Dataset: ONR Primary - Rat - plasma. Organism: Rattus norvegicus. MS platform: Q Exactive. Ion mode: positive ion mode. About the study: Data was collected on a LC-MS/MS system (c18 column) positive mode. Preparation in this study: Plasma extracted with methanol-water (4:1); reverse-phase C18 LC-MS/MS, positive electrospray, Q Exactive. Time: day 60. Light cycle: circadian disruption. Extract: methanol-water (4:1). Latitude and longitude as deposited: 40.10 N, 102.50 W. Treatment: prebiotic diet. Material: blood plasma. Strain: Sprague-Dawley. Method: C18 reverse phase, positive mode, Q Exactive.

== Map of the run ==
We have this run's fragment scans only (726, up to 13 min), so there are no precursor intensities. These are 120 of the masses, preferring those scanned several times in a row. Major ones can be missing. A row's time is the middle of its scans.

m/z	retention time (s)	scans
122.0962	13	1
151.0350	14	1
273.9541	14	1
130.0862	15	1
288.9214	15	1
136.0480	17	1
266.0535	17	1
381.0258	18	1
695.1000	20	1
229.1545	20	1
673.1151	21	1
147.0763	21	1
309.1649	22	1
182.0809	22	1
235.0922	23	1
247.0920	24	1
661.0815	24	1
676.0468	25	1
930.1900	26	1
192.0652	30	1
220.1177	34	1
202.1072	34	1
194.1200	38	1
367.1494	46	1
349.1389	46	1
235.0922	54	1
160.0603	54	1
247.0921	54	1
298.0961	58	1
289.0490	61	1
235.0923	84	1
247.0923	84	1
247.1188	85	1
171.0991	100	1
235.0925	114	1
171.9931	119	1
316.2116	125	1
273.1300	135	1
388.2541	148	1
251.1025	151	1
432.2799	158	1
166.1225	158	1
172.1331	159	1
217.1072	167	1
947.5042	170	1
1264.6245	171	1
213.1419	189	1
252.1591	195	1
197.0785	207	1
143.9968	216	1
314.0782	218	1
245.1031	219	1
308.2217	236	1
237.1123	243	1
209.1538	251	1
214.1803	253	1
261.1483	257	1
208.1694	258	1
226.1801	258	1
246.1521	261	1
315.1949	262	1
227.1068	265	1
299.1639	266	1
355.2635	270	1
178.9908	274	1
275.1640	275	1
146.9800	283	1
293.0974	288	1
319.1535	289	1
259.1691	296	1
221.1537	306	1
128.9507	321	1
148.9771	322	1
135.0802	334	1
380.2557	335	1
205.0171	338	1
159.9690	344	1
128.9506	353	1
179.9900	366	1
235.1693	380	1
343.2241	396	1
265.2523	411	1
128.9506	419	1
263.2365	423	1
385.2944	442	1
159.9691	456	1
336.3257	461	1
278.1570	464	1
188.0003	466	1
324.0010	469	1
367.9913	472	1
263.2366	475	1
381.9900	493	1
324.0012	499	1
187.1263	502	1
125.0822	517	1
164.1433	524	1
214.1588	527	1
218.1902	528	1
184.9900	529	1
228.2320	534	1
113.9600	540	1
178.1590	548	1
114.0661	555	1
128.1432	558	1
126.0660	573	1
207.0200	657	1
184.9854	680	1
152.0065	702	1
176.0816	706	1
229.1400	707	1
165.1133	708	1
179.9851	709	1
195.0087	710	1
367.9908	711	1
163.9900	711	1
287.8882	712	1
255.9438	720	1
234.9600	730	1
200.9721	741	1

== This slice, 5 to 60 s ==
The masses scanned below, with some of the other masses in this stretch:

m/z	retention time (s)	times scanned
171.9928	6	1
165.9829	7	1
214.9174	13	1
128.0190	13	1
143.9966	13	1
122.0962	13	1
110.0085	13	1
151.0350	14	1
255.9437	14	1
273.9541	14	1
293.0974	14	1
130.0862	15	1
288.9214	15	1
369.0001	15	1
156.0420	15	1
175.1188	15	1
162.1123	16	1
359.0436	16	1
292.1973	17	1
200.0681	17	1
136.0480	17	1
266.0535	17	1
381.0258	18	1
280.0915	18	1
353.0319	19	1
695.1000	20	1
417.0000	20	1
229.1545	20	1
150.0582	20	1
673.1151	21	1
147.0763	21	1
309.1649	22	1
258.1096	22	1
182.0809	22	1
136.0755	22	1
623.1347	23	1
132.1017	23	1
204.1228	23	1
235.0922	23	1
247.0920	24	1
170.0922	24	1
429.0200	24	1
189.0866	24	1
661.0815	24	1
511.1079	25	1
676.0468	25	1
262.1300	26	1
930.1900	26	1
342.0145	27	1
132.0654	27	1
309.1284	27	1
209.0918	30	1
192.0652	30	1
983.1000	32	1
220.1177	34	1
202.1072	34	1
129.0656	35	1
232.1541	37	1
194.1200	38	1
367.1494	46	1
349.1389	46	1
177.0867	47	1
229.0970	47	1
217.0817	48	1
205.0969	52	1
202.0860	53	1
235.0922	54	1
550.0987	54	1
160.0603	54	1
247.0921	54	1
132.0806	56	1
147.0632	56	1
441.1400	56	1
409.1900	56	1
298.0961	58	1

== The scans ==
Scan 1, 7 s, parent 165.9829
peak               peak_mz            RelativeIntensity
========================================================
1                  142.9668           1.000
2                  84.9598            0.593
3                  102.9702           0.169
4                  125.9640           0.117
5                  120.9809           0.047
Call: Likely inorganic or metal-containing ion. Confidence 0.80.

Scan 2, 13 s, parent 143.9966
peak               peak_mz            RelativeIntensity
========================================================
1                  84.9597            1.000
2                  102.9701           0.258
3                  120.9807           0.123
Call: Probably not a sample metabolite as such: calcium adduct ion, CaC4H5N2Na+. Confidence 0.80.

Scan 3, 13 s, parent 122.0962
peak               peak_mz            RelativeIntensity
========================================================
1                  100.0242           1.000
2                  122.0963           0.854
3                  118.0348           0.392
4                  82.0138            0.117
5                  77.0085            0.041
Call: Tentative composition C8H12N+. Much of the strong signal is not assigned to this ion.

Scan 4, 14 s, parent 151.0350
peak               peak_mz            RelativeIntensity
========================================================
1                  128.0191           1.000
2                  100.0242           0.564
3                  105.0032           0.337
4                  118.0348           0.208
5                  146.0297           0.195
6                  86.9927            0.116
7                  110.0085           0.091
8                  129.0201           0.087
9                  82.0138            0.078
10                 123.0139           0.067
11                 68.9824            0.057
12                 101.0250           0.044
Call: Probably not a sample metabolite as such: magnesium adduct ion, MgC5H7N2O2+. Confidence 0.79.

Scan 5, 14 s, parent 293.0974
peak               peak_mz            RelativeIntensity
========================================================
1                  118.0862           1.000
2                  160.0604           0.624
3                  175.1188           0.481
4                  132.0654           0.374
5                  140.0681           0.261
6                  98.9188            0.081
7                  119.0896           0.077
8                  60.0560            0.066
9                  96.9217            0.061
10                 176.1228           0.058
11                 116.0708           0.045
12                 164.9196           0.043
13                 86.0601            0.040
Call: [M+H]+ of C10H16N2O8, probably EDTA, O=C(O)CN(CCN(CC(=O)O)CC(=O)O)CC(=O)O. Confidence 0.77.
Assigned peaks: 160.0604: C6H10NO4+ (*CCN(CC(=O)O)CC(=O)O); 132.0654: C5H10NO3+; 118.0862: C5H12NO2+; 116.0708: C5H10NO2+; 86.0601: C4H8NO+
Structure candidates for C10H16N2O8 [M+H]+, most likely first: EDTA, O=C(O)CN(CCN(CC(=O)O)CC(=O)O)CC(=O)O 0.77; O=CC(O)N(CCN(CC(=O)O)CC(=O)O)CC(=O)O 0.04; O=COCN(CCN(COC=O)CC(=O)O)CC(=O)O 0.03; none of these 0.16

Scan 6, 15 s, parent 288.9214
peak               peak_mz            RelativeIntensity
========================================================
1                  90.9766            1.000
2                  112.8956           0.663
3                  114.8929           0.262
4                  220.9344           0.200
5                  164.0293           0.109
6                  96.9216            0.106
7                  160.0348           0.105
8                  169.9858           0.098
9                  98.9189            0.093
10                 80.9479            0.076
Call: Likely inorganic or metal-containing ion. Confidence 0.80.

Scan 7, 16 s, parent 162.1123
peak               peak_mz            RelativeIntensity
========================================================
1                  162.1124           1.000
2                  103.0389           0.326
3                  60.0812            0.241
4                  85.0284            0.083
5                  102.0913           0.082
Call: Composition C7H16NO3+; not identified further. Confidence 1.00.
Assigned peaks: 162.1124: C7H16NO3+ (precursor); 103.0389: C4H7O3+ (loss of C3H9N); 102.0913: C5H12NO+ (loss of C2H4O2); 85.0284: C4H5O2+; 60.0812: C3H10N+

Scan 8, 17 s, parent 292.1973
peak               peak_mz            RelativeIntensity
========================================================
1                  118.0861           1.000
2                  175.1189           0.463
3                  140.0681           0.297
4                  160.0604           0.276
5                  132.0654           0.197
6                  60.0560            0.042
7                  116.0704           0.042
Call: No confident match or formula.

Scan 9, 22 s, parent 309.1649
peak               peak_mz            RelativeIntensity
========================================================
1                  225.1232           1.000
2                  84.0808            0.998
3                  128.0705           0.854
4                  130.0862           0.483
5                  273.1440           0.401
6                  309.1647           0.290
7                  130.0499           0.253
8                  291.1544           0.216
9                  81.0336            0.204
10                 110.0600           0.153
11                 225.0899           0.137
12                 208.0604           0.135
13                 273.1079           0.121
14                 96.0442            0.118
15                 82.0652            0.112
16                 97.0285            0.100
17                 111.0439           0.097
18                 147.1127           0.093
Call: C12H24N2O7, [M+H]+: fructosyl-lysine or an isomer (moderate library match). C(O)(C(O)CO)C(O)C(=O)CNCCCCC(N)C(=O)O. Class: Carboxylic acids and derivatives.
Assigned peaks: 309.1647: C12H25N2O7+ (precursor); 291.1544: C12H23N2O6+ (loss of H2O); 273.1440: C12H21N2O5+ (loss of 2 H2O); 225.1232: C11H17N2O3+; 147.1127: C6H15N2O2+; 130.0862: C6H12NO2+; 128.0705: C6H10NO2+; 111.0439: C6H7O2+; 110.0600: C6H8NO+; 96.0442: C5H6NO+; 84.0808: C5H10N+; 82.0652: C5H8N+; 81.0336: C5H5O+

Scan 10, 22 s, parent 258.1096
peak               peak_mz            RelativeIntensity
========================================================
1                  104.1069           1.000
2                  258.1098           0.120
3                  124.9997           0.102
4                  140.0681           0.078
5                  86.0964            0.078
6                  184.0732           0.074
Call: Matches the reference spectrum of Glycero-3-phosphocholine. Formula C8H21NO6P, ion [M]+, structure C[N+](C)(C)CCOP(=O)(O)OCC(O)CO.
Assigned peaks: 258.1098: C8H21NO6P+ (precursor); 184.0732: C5H15NO4P+ (loss of C3H6O2); 124.9997: C2H6O4P+; 104.1069: C5H14NO+; 86.0964: C5H12N+

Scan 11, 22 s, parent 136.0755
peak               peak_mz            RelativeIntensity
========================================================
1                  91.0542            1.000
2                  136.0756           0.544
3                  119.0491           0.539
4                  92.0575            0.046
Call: Composition C8H10NO+; not identified further. May be an in-source fragment. Confidence 1.00.
Assigned peaks: 136.0756: C8H10NO+ (precursor); 119.0491: C8H7O+ (loss of NH3); 91.0542: C7H7+ (loss of CH3NO)

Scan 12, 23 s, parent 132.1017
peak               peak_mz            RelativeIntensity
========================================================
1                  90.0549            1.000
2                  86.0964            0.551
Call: Composition C6H14NO2+; not identified further. Confidence 1.00.
Assigned peaks: 90.0549: C3H8NO2+ (loss of C3H6); 86.0964: C5H12N+ (loss of CH2O2)

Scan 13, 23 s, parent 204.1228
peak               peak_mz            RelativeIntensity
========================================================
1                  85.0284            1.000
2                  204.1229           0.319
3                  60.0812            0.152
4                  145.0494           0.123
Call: Level 2: Acetylcarnitine | C9H18NO4 | [M]+ | CC(=O)OC(CC(=O)O)C[N+](C)(C)C Shorthand CAR 2:0. Belongs to Fatty Acyls.
Assigned peaks: 204.1229: C9H18NO4+ (precursor); 145.0494: C6H9O4+ (*CC(CC(=O)O)OC(C)=O); 85.0284: C4H5O2+ acylcarnitine marker; 60.0812: C3H10N+ protonated trimethylamine

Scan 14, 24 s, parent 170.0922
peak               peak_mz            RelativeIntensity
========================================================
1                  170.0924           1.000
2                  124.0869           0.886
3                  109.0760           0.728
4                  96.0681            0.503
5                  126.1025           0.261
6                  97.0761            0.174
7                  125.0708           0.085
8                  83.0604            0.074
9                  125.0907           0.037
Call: Putatively 3-methylhistidine (C7H11N3O2, [M+H]+): Cn1cncc1CC(N)C(=O)O Could also be 1-Methyl-L-histidine (Cn1cnc(CC(N)C(=O)O)c1). Class: Organic acids and derivatives / Carboxylic acids and derivatives.
Assigned peaks: 170.0924: C7H12N3O2+ (precursor); 126.1025: C6H12N3+ (loss of CO2); 125.0708: C6H9N2O+ (loss of CH3NO); 124.0869: C6H10N3+ (loss of CH2O2); 109.0760: C6H9N2+ (loss of CH3NO2); 97.0761: C5H9N2+ (loss of C2H3NO2); 83.0604: C4H7N2+ (loss of C3H5NO2)

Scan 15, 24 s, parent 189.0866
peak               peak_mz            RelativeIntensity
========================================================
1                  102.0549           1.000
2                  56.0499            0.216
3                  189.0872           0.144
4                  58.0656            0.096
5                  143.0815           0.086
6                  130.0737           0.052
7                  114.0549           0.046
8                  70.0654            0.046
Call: Composition C7H13N2O4+; not identified further. Confidence 1.00. Likely class: Carboxylic acids and derivatives. May be an in-source fragment.
Assigned peaks: 189.0872: C7H13N2O4+ (precursor); 143.0815: C6H11N2O2+ (loss of CH2O2); 114.0549: C5H8NO2+ (loss of C2H5NO2); 102.0549: C4H8NO2+ (loss of C3H5NO2); 70.0654: C4H8N+; 58.0656: C3H8N+; 56.0499: C3H6N+

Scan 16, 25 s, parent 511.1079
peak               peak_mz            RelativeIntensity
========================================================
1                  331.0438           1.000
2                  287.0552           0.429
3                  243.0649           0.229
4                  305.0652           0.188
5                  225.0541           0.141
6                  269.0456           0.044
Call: C22H23O14+ fits the precursor's mass; [M+H]+ of C22H22O14. Structure not assigned.
Assigned peaks: 331.0438: C16H11O8+; 305.0652: C15H13O7+; 287.0552: C15H11O6+; 243.0649: C14H11O4+; 225.0541: C14H9O3+

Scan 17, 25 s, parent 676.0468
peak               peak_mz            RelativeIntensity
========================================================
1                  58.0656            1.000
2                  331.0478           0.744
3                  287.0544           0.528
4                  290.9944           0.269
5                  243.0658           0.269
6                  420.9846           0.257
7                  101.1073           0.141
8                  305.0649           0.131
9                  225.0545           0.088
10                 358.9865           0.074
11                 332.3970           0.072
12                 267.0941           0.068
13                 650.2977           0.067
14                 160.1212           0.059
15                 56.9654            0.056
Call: By mass alone: 101.1073 C5H13N2+, 58.0656 C3H8N+.

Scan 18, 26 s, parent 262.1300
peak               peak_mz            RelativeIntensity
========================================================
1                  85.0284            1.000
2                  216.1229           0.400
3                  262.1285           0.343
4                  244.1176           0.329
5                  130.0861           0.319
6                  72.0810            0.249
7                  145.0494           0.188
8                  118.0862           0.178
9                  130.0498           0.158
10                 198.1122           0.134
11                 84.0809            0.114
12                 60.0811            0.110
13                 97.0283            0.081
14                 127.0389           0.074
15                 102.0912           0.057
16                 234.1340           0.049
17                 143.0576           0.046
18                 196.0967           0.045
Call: Tentative composition C11H20NO6+. Confidence 0.80.
Assigned peaks: 262.1285: C11H20NO6+ (precursor); 244.1176: C11H18NO5+ (loss of H2O); 234.1340: C10H20NO5+ (loss of CO); 216.1229: C10H18NO4+ (loss of CH2O2); 198.1122: C10H16NO3+ (loss of CH2O2 + H2O); 196.0967: C10H14NO3+; 145.0494: C6H9O4+; 130.0861: C6H12NO2+; 130.0498: C5H8NO3+; 127.0389: C6H7O3+; 118.0862: C5H12NO2+; 102.0912: C5H12NO+; 97.0283: C5H5O2+; 85.0284: C4H5O2+; 84.0809: C5H10N+; 72.0810: C4H10N+; 60.0811: C3H10N+

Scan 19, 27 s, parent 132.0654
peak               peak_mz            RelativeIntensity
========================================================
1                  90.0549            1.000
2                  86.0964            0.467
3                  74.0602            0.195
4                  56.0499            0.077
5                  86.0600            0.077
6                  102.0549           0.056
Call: Composition C5H10NO3+; not identified further. May be an in-source fragment. Confidence 1.00.
Assigned peaks: 102.0549: C4H8NO2+ (loss of CH2O); 90.0549: C3H8NO2+ (loss of C2H2O); 86.0600: C4H8NO+ (loss of CH2O2); 74.0602: C3H8NO+ (loss of C2H2O2); 56.0499: C3H6N+ (loss of C2H4O3)

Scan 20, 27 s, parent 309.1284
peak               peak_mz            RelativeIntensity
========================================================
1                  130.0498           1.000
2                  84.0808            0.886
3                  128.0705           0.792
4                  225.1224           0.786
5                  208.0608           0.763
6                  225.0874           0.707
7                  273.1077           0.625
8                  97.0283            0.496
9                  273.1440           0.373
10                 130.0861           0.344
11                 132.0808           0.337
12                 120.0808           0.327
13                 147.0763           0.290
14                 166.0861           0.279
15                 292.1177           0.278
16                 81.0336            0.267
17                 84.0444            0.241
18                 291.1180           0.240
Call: C11H21N2O8+; most likely C11H20N2O8 as [M+H]+. No structure assigned. Confidence 0.96.
Assigned peaks: 291.1180: C11H19N2O7+ (loss of H2O); 273.1077: C11H17N2O6+ (loss of 2 H2O); 225.0874: C10H13N2O4+; 208.0608: C10H10NO4+; 166.0861: C9H12NO2+; 147.0763: C5H11N2O3+; 132.0808: C9H10N+; 130.0861: C6H12NO2+; 130.0498: C5H8NO3+; 128.0705: C6H10NO2+; 120.0808: C8H10N+; 97.0283: C5H5O2+; 84.0808: C5H10N+; 84.0444: C4H6NO+; 81.0336: C5H5O+
Structure candidates for C11H20N2O8 [M+H]+, most likely first: NC(=O)CCC(NCC(=O)C(O)C(O)C(O)CO)C(=O)O 0.48; none of these 0.52

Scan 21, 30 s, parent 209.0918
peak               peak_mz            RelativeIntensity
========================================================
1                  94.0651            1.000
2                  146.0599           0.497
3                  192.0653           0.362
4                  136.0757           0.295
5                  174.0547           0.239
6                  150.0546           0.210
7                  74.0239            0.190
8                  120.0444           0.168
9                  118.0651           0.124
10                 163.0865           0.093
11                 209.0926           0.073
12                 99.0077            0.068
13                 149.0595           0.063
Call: Kynurenine, C10H12N2O3, [M+H]+, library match (level 2). SMILES Nc1ccccc1C(=O)CC(N)C(=O)O. Class: Organic oxygen compounds / Organooxygen compounds.
Assigned peaks: 209.0926: C10H13N2O3+ (precursor); 192.0653: C10H10NO3+ (loss of NH3); 174.0547: C10H8NO2+ (loss of H2O + NH3); 163.0865: C9H11N2O+ (loss of CH2O2); 150.0546: C8H8NO2+ (loss of C2H5NO); 146.0599: C9H8NO+ (loss of CH5NO2); 136.0757: C8H10NO+ (*CC(=O)c1ccccc1N); 120.0444: C7H6NO+ (*C(=O)c1ccccc1N); 118.0651: C8H8N+ (loss of C2H5NO3); 99.0077: C4H3O3+; 94.0651: C6H8N+ (*c1ccccc1N); 74.0239: C2H4NO2+

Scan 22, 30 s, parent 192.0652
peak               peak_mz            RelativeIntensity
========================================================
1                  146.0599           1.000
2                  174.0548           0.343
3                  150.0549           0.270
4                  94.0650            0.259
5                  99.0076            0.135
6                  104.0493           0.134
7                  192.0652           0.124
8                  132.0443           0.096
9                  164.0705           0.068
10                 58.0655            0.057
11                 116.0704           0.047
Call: Comes out with scan 21, and the two masses fit one molecule, C10H12N2O3, as [M+H]+ there and [M+H-NH3]+ here. The ion is then C10H10NO3+.
Assigned peaks: 192.0652: C10H10NO3+ (precursor); 174.0548: C10H8NO2+ (loss of H2O); 164.0705: C9H10NO2+ (loss of CO); 150.0549: C8H8NO2+ (loss of C2H2O); 146.0599: C9H8NO+ (loss of CH2O2); 132.0443: C8H6NO+ (loss of C2H4O2); 104.0493: C7H6N+ (loss of C3H4O3); 99.0076: C4H3O3+ (loss of C6H7N); 94.0650: C6H8N+ (loss of C4H2O3)

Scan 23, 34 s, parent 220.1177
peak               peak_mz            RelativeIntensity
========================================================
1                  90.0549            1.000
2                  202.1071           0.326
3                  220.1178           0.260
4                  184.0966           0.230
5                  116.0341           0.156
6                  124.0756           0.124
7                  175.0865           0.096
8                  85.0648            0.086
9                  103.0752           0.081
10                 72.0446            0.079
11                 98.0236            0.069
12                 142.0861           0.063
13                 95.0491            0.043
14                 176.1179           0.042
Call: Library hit: pantothenic acid; C9H17NO5; [M+H]+; CC(C)(CO)C(O)C(=O)NCCC(=O)O. Class: Organic oxygen compounds / Organooxygen compounds.
Assigned peaks: 220.1178: C9H18NO5+ (precursor); 202.1071: C9H16NO4+ (loss of H2O); 184.0966: C9H14NO3+ (loss of 2 H2O); 142.0861: C7H12NO2+ (loss of C2H6O3); 124.0756: C7H10NO+; 116.0341: C4H6NO3+ (*C(=O)NCCC(=O)O); 103.0752: C5H11O2+ (*C(O)C(C)(C)CO); 98.0236: C4H4NO2+; 95.0491: C6H7O+; 90.0549: C3H8NO2+; 85.0648: C5H9O+; 72.0446: C3H6NO+

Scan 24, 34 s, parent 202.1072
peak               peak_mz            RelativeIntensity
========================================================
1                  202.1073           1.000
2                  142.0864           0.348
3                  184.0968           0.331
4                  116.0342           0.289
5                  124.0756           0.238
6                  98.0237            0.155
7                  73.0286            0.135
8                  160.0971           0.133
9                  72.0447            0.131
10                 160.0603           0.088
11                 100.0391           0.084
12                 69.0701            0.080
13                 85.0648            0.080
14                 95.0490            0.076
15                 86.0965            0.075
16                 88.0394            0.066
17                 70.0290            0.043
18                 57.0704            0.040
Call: Comes out with scan 23, and together they fit one molecule, C9H17NO5, as [M+H]+ there and [M+H-H2O]+ here. The ion is then C9H16NO4+.
Assigned peaks: 202.1073: C9H16NO4+ (precursor); 184.0968: C9H14NO3+ (loss of H2O); 160.0971: C7H14NO3+ (loss of C2H2O); 160.0603: C6H10NO4+ (loss of C3H6); 142.0864: C7H12NO2+ (loss of C2H4O2); 124.0756: C7H10NO+ (loss of C2H6O3); 116.0342: C4H6NO3+ (loss of C5H10O); 100.0391: C4H6NO2+; 98.0237: C4H4NO2+; 95.0490: C6H7O+; 88.0394: C3H6NO2+; 86.0965: C5H12N+; 85.0648: C5H9O+; 73.0286: C3H5O2+; 72.0447: C3H6NO+; 70.0290: C3H4NO+; 69.0701: C5H9+; 57.0704: C4H9+

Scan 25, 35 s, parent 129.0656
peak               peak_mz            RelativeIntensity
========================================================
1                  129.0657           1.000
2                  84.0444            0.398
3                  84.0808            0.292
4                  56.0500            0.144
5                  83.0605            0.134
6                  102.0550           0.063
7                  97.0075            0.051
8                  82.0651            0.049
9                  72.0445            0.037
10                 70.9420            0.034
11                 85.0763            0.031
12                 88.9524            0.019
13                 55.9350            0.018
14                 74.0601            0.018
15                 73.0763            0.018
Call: Composition C5H9N2O2+; not identified further. Confidence 1.00. Likely class: Carboxylic acids and derivatives.
Assigned peaks: 129.0657: C5H9N2O2+ (precursor); 102.0550: C4H8NO2+ (loss of HCN); 85.0763: C4H9N2+ (loss of CO2); 84.0444: C4H6NO+ (loss of CH3NO); 83.0605: C4H7N2+ (loss of CH2O2); 74.0601: C3H8NO+ (loss of C2HNO); 73.0763: C3H9N2+ (loss of C2O2); 72.0445: C3H6NO+ (loss of C2H3NO); 56.0500: C3H6N+ (loss of C2H3NO2)

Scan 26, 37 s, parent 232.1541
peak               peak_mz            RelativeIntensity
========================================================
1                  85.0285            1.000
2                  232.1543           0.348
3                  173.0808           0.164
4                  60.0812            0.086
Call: CAR 4:0, C11H21NO4, [M+H]+; acylcarnitine by its class-specific fragments.
Assigned peaks: 232.1543: C11H22NO4+ (precursor); 173.0808: C8H13O4+ (loss of C3H9N); 85.0285: C4H5O2+; 60.0812: C3H10N+

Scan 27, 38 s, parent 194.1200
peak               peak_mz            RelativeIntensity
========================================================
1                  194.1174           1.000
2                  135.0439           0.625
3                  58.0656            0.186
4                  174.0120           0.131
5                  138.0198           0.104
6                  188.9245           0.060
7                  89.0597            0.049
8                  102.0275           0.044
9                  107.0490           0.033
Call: C11H16NO2+; most likely C11H15NO2 as [M+H]+. No structure assigned. Confidence 0.91.
Assigned peaks: 194.1174: C11H16NO2+ (precursor); 135.0439: C8H7O2+ (loss of C3H9N); 107.0490: C7H7O+ (loss of C4H9NO); 58.0656: C3H8N+
Structure candidates for C11H15NO2 [M+H]+, most likely first: Butyl 4-aminobenzoate, CCCCOC(=O)c1ccc(N)cc1 0.17; none of these 0.83

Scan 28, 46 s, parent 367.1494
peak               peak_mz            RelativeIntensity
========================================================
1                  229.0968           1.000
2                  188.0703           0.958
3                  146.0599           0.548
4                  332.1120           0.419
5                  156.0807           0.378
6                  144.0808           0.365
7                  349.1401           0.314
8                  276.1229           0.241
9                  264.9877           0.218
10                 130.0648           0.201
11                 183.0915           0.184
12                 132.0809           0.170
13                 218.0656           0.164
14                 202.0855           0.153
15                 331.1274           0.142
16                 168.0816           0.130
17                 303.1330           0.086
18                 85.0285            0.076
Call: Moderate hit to 1-beta-D-Glucopyranosyl-L-tryptophan, NC(Cc1cn(C2OC(CO)C(O)C(O)C2O)c2ccccc12)C(=O)O; C17H22N2O7 as [M+H]+. The formula is firmer than the structure. Belongs to Nucleosides, nucleotides, and analogues / Nucleoside and nucleotide analogues.
Assigned peaks: 332.1120: C17H18NO6+ (loss of H2O + NH3); 303.1330: C16H19N2O4+ (loss of CH2O2 + H2O); 276.1229: C15H18NO4+ (loss of C2H5NO3); 229.0968: C13H13N2O2+; 218.0656: C8H12NO6+; 202.0855: C12H12NO2+; 188.0703: C11H10NO2+; 183.0915: C12H11N2+; 168.0816: C12H10N+; 156.0807: C11H10N+; 146.0599: C9H8NO+; 144.0808: C10H10N+; 132.0809: C9H10N+; 130.0648: C9H8N+; 85.0285: C4H5O2+

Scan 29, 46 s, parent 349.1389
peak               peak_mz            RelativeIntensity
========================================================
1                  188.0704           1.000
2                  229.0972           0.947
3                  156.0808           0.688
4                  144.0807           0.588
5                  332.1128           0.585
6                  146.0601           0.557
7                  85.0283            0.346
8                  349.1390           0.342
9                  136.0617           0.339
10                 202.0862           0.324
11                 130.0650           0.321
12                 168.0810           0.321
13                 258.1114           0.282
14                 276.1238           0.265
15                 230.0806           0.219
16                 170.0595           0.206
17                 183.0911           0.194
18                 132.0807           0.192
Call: Appears at about the same time as scan 28, and together they fit one molecule, C17H22N2O7, as [M+H]+ there and [M+H-H2O]+ here. The ion is then C17H21N2O6+.
Assigned peaks: 349.1390: C17H21N2O6+ (precursor); 332.1128: C17H18NO6+ (loss of NH3); 276.1238: C15H18NO4+ (loss of C2H3NO2); 258.1114: C15H16NO3+ (loss of C2H5NO3); 230.0806: C13H12NO3+; 229.0972: C13H13N2O2+; 202.0862: C12H12NO2+; 188.0704: C11H10NO2+; 183.0911: C12H11N2+; 170.0595: C11H8NO+; 168.0810: C12H10N+; 156.0808: C11H10N+; 146.0601: C9H8NO+; 144.0807: C10H10N+; 132.0807: C9H10N+; 130.0650: C9H8N+; 85.0283: C4H5O2+

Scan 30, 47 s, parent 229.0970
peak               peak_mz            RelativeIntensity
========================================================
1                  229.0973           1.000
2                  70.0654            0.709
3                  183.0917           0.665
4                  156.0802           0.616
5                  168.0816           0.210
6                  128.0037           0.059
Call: Composition C13H13N2O2+; not identified further. Confidence 0.99.
Assigned peaks: 229.0973: C13H13N2O2+ (precursor); 183.0917: C12H11N2+ (loss of CH2O2); 168.0816: C12H10N+ (loss of CH3NO2); 156.0802: C11H10N+ (loss of C2H3NO2); 70.0654: C4H8N+
Structure candidates for C13H12N2O2 [M+H]+, most likely first: 1,2,3,4-tetrahydroazepino[4,5-b]indole-2-carboxylic acid, O=C(O)C1CC2=c3ccccc3=NC2=CCN1 0.24; CC1=NC(C(=O)O)Cc2c1[nH]c1ccccc21 0.18; 1,4,10,10a-tetrahydrophenazine-1-carboxylic acid, O=C(O)C1C=CCC2=Nc3ccccc3NC21 0.11; 1,2,5,6-tetrahydroazepino[4,5-b]indole-5-carboxylic acid, O=C(O)C1C=NCCc2c1[nH]c1ccccc21 0.04; none of these 0.43

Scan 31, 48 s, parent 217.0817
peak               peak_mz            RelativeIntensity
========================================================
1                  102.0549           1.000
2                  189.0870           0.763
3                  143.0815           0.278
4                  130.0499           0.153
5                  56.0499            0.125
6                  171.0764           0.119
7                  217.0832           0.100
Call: C8H13N2O5+; most likely C8H12N2O5 as [M+H]+. No structure assigned. Confidence 0.80.
Assigned peaks: 217.0832: C8H13N2O5+ (precursor); 189.0870: C7H13N2O4+ (loss of CO); 171.0764: C7H11N2O3+ (loss of CH2O2); 143.0815: C6H11N2O2+ (loss of C2H2O3); 130.0499: C5H8NO3+ (loss of C3H5NO2); 102.0549: C4H8NO2+; 56.0499: C3H6N+
Structure candidates, most likely first: 2-[4-(carboxymethyl)-3-oxopiperazin-1-yl]acetic acid, O=C(O)CN1CCN(CC(=O)O)C(=O)C1 as [M+H]+ 0.29; Ethylenediaminetriacetic acid, O=C(O)CNCCN(CC(=O)O)CC(=O)O as [M+H-H2O]+ 0.18; none of these 0.53

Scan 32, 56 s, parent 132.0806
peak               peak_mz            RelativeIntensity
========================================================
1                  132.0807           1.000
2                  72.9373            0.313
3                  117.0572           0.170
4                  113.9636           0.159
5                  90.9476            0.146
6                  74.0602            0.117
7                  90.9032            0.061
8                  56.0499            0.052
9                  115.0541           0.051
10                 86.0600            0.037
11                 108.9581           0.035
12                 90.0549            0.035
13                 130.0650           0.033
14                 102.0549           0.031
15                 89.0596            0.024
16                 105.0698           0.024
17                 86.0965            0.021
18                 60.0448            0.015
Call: Composition C9H10N+; not identified further.

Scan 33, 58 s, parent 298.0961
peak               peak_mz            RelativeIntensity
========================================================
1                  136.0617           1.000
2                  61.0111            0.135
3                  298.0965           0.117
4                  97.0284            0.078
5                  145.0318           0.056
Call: Level 2: 5'-methylthioadenosine | C11H15N5O3S | [M+H]+ | CSCC1OC(n2cnc3c(N)ncnc32)C(O)C1O. Class: Nucleosides, nucleotides, and analogues / 5-deoxyribonucleosides.
Assigned peaks: 298.0965: C11H16N5O3S+ (precursor); 145.0318: C6H9O2S+; 136.0617: C5H6N5+ protonated adenine; 97.0284: C5H5O2+; 61.0111: C2H5S+

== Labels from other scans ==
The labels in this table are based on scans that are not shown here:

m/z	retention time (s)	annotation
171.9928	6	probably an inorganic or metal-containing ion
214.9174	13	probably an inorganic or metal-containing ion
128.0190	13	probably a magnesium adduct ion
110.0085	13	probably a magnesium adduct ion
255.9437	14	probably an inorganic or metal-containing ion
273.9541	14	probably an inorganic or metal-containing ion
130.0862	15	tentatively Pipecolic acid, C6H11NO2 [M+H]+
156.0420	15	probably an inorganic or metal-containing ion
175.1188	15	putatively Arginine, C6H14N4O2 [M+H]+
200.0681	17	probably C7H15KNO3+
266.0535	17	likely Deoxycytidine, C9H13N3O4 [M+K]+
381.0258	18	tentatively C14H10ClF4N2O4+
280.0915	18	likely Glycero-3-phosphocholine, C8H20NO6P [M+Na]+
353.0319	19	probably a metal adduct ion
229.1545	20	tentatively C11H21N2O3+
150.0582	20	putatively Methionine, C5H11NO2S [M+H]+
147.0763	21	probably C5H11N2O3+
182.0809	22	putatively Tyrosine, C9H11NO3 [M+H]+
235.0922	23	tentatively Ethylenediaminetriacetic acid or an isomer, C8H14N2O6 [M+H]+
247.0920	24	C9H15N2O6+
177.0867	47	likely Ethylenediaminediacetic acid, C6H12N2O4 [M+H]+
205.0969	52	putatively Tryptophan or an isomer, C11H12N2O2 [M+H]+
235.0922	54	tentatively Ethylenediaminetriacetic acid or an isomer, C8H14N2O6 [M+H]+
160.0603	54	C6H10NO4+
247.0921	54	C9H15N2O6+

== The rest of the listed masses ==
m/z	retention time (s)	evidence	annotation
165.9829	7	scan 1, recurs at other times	probably an inorganic or metal-containing ion (perhaps background, or a peak's tail)
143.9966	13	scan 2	probably a calcium adduct ion
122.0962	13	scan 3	tentatively C8H12N+ (the spectrum may be mixed)
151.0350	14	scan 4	probably a magnesium adduct ion
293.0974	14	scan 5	likely EDTA, C10H16N2O8 [M+H]+, usually a lab contaminant
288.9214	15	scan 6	probably an inorganic or metal-containing ion
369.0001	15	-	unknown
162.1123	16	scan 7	C7H16NO3+
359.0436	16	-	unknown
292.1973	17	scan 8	unknown
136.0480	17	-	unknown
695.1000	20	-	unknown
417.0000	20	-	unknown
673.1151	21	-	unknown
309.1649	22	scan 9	tentatively fructosyl-lysine or an isomer, C12H24N2O7 [M+H]+
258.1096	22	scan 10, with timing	putatively Glycero-3-phosphocholine, C8H21NO6P [M]+, though it may just be [M+H]+ of the molecule that gives 280.0915 (likely Glycero-3-phosphocholine)
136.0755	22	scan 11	C8H10NO+
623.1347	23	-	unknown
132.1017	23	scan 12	C6H14NO2+
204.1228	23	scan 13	putatively Acetylcarnitine, C9H18NO4 [M]+
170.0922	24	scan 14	putatively 3-methylhistidine or an isomer, C7H11N3O2 [M+H]+
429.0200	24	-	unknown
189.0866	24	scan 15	C7H13N2O4+
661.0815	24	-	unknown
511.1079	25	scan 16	probably C22H22O14 [M+H]+
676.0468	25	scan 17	unknown
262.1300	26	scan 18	tentatively C11H20NO6+
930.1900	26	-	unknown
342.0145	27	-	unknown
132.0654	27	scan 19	C5H10NO3+
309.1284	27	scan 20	probably C11H20N2O8 [M+H]+
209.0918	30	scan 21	putatively Kynurenine, C10H12N2O3 [M+H]+
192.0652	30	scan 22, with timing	probably [M+H-NH3]+ of the molecule that gives 209.0918 (putatively Kynurenine)
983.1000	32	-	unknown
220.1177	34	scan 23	putatively pantothenic acid, C9H17NO5 [M+H]+
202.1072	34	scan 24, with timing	probably [M+H-H2O]+ of the molecule that gives 220.1177 (putatively pantothenic acid)
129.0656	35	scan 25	C5H9N2O2+
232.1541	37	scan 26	CAR 4:0, C11H21NO4 [M+H]+
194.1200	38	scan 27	probably C11H15NO2 [M+H]+
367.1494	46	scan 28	tentatively 1-beta-D-Glucopyranosyl-L-tryptophan or an isomer, C17H22N2O7 [M+H]+
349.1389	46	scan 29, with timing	probably [M+H-H2O]+ of the molecule that gives 367.1494 (tentatively 1-beta-D-Glucopyranosyl-L-tryptophan or an isomer)
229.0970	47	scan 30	C13H13N2O2+
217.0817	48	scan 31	probably C8H12N2O5 [M+H]+
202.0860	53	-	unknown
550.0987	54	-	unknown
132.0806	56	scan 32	probably C9H10N+
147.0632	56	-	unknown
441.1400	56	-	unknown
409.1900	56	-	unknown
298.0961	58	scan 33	putatively 5'-methylthioadenosine, C11H15N5O3S [M+H]+

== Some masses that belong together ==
- At 30 s, 2 masses probably come from one molecule, putatively Kynurenine (C10H12N2O3): 209.0918 [M+H]+ and 192.0652 [M+H-NH3]+.
- At 34 s, 2 masses probably come from one molecule, putatively pantothenic acid (C9H17NO5): 220.1177 [M+H]+ and 202.1072 [M+H-H2O]+.
- At 46 s, 2 masses probably come from one molecule, tentatively 1-beta-D-Glucopyranosyl-L-tryptophan or an isomer (C17H22N2O7): 367.1494 [M+H]+ and 349.1389 [M+H-H2O]+.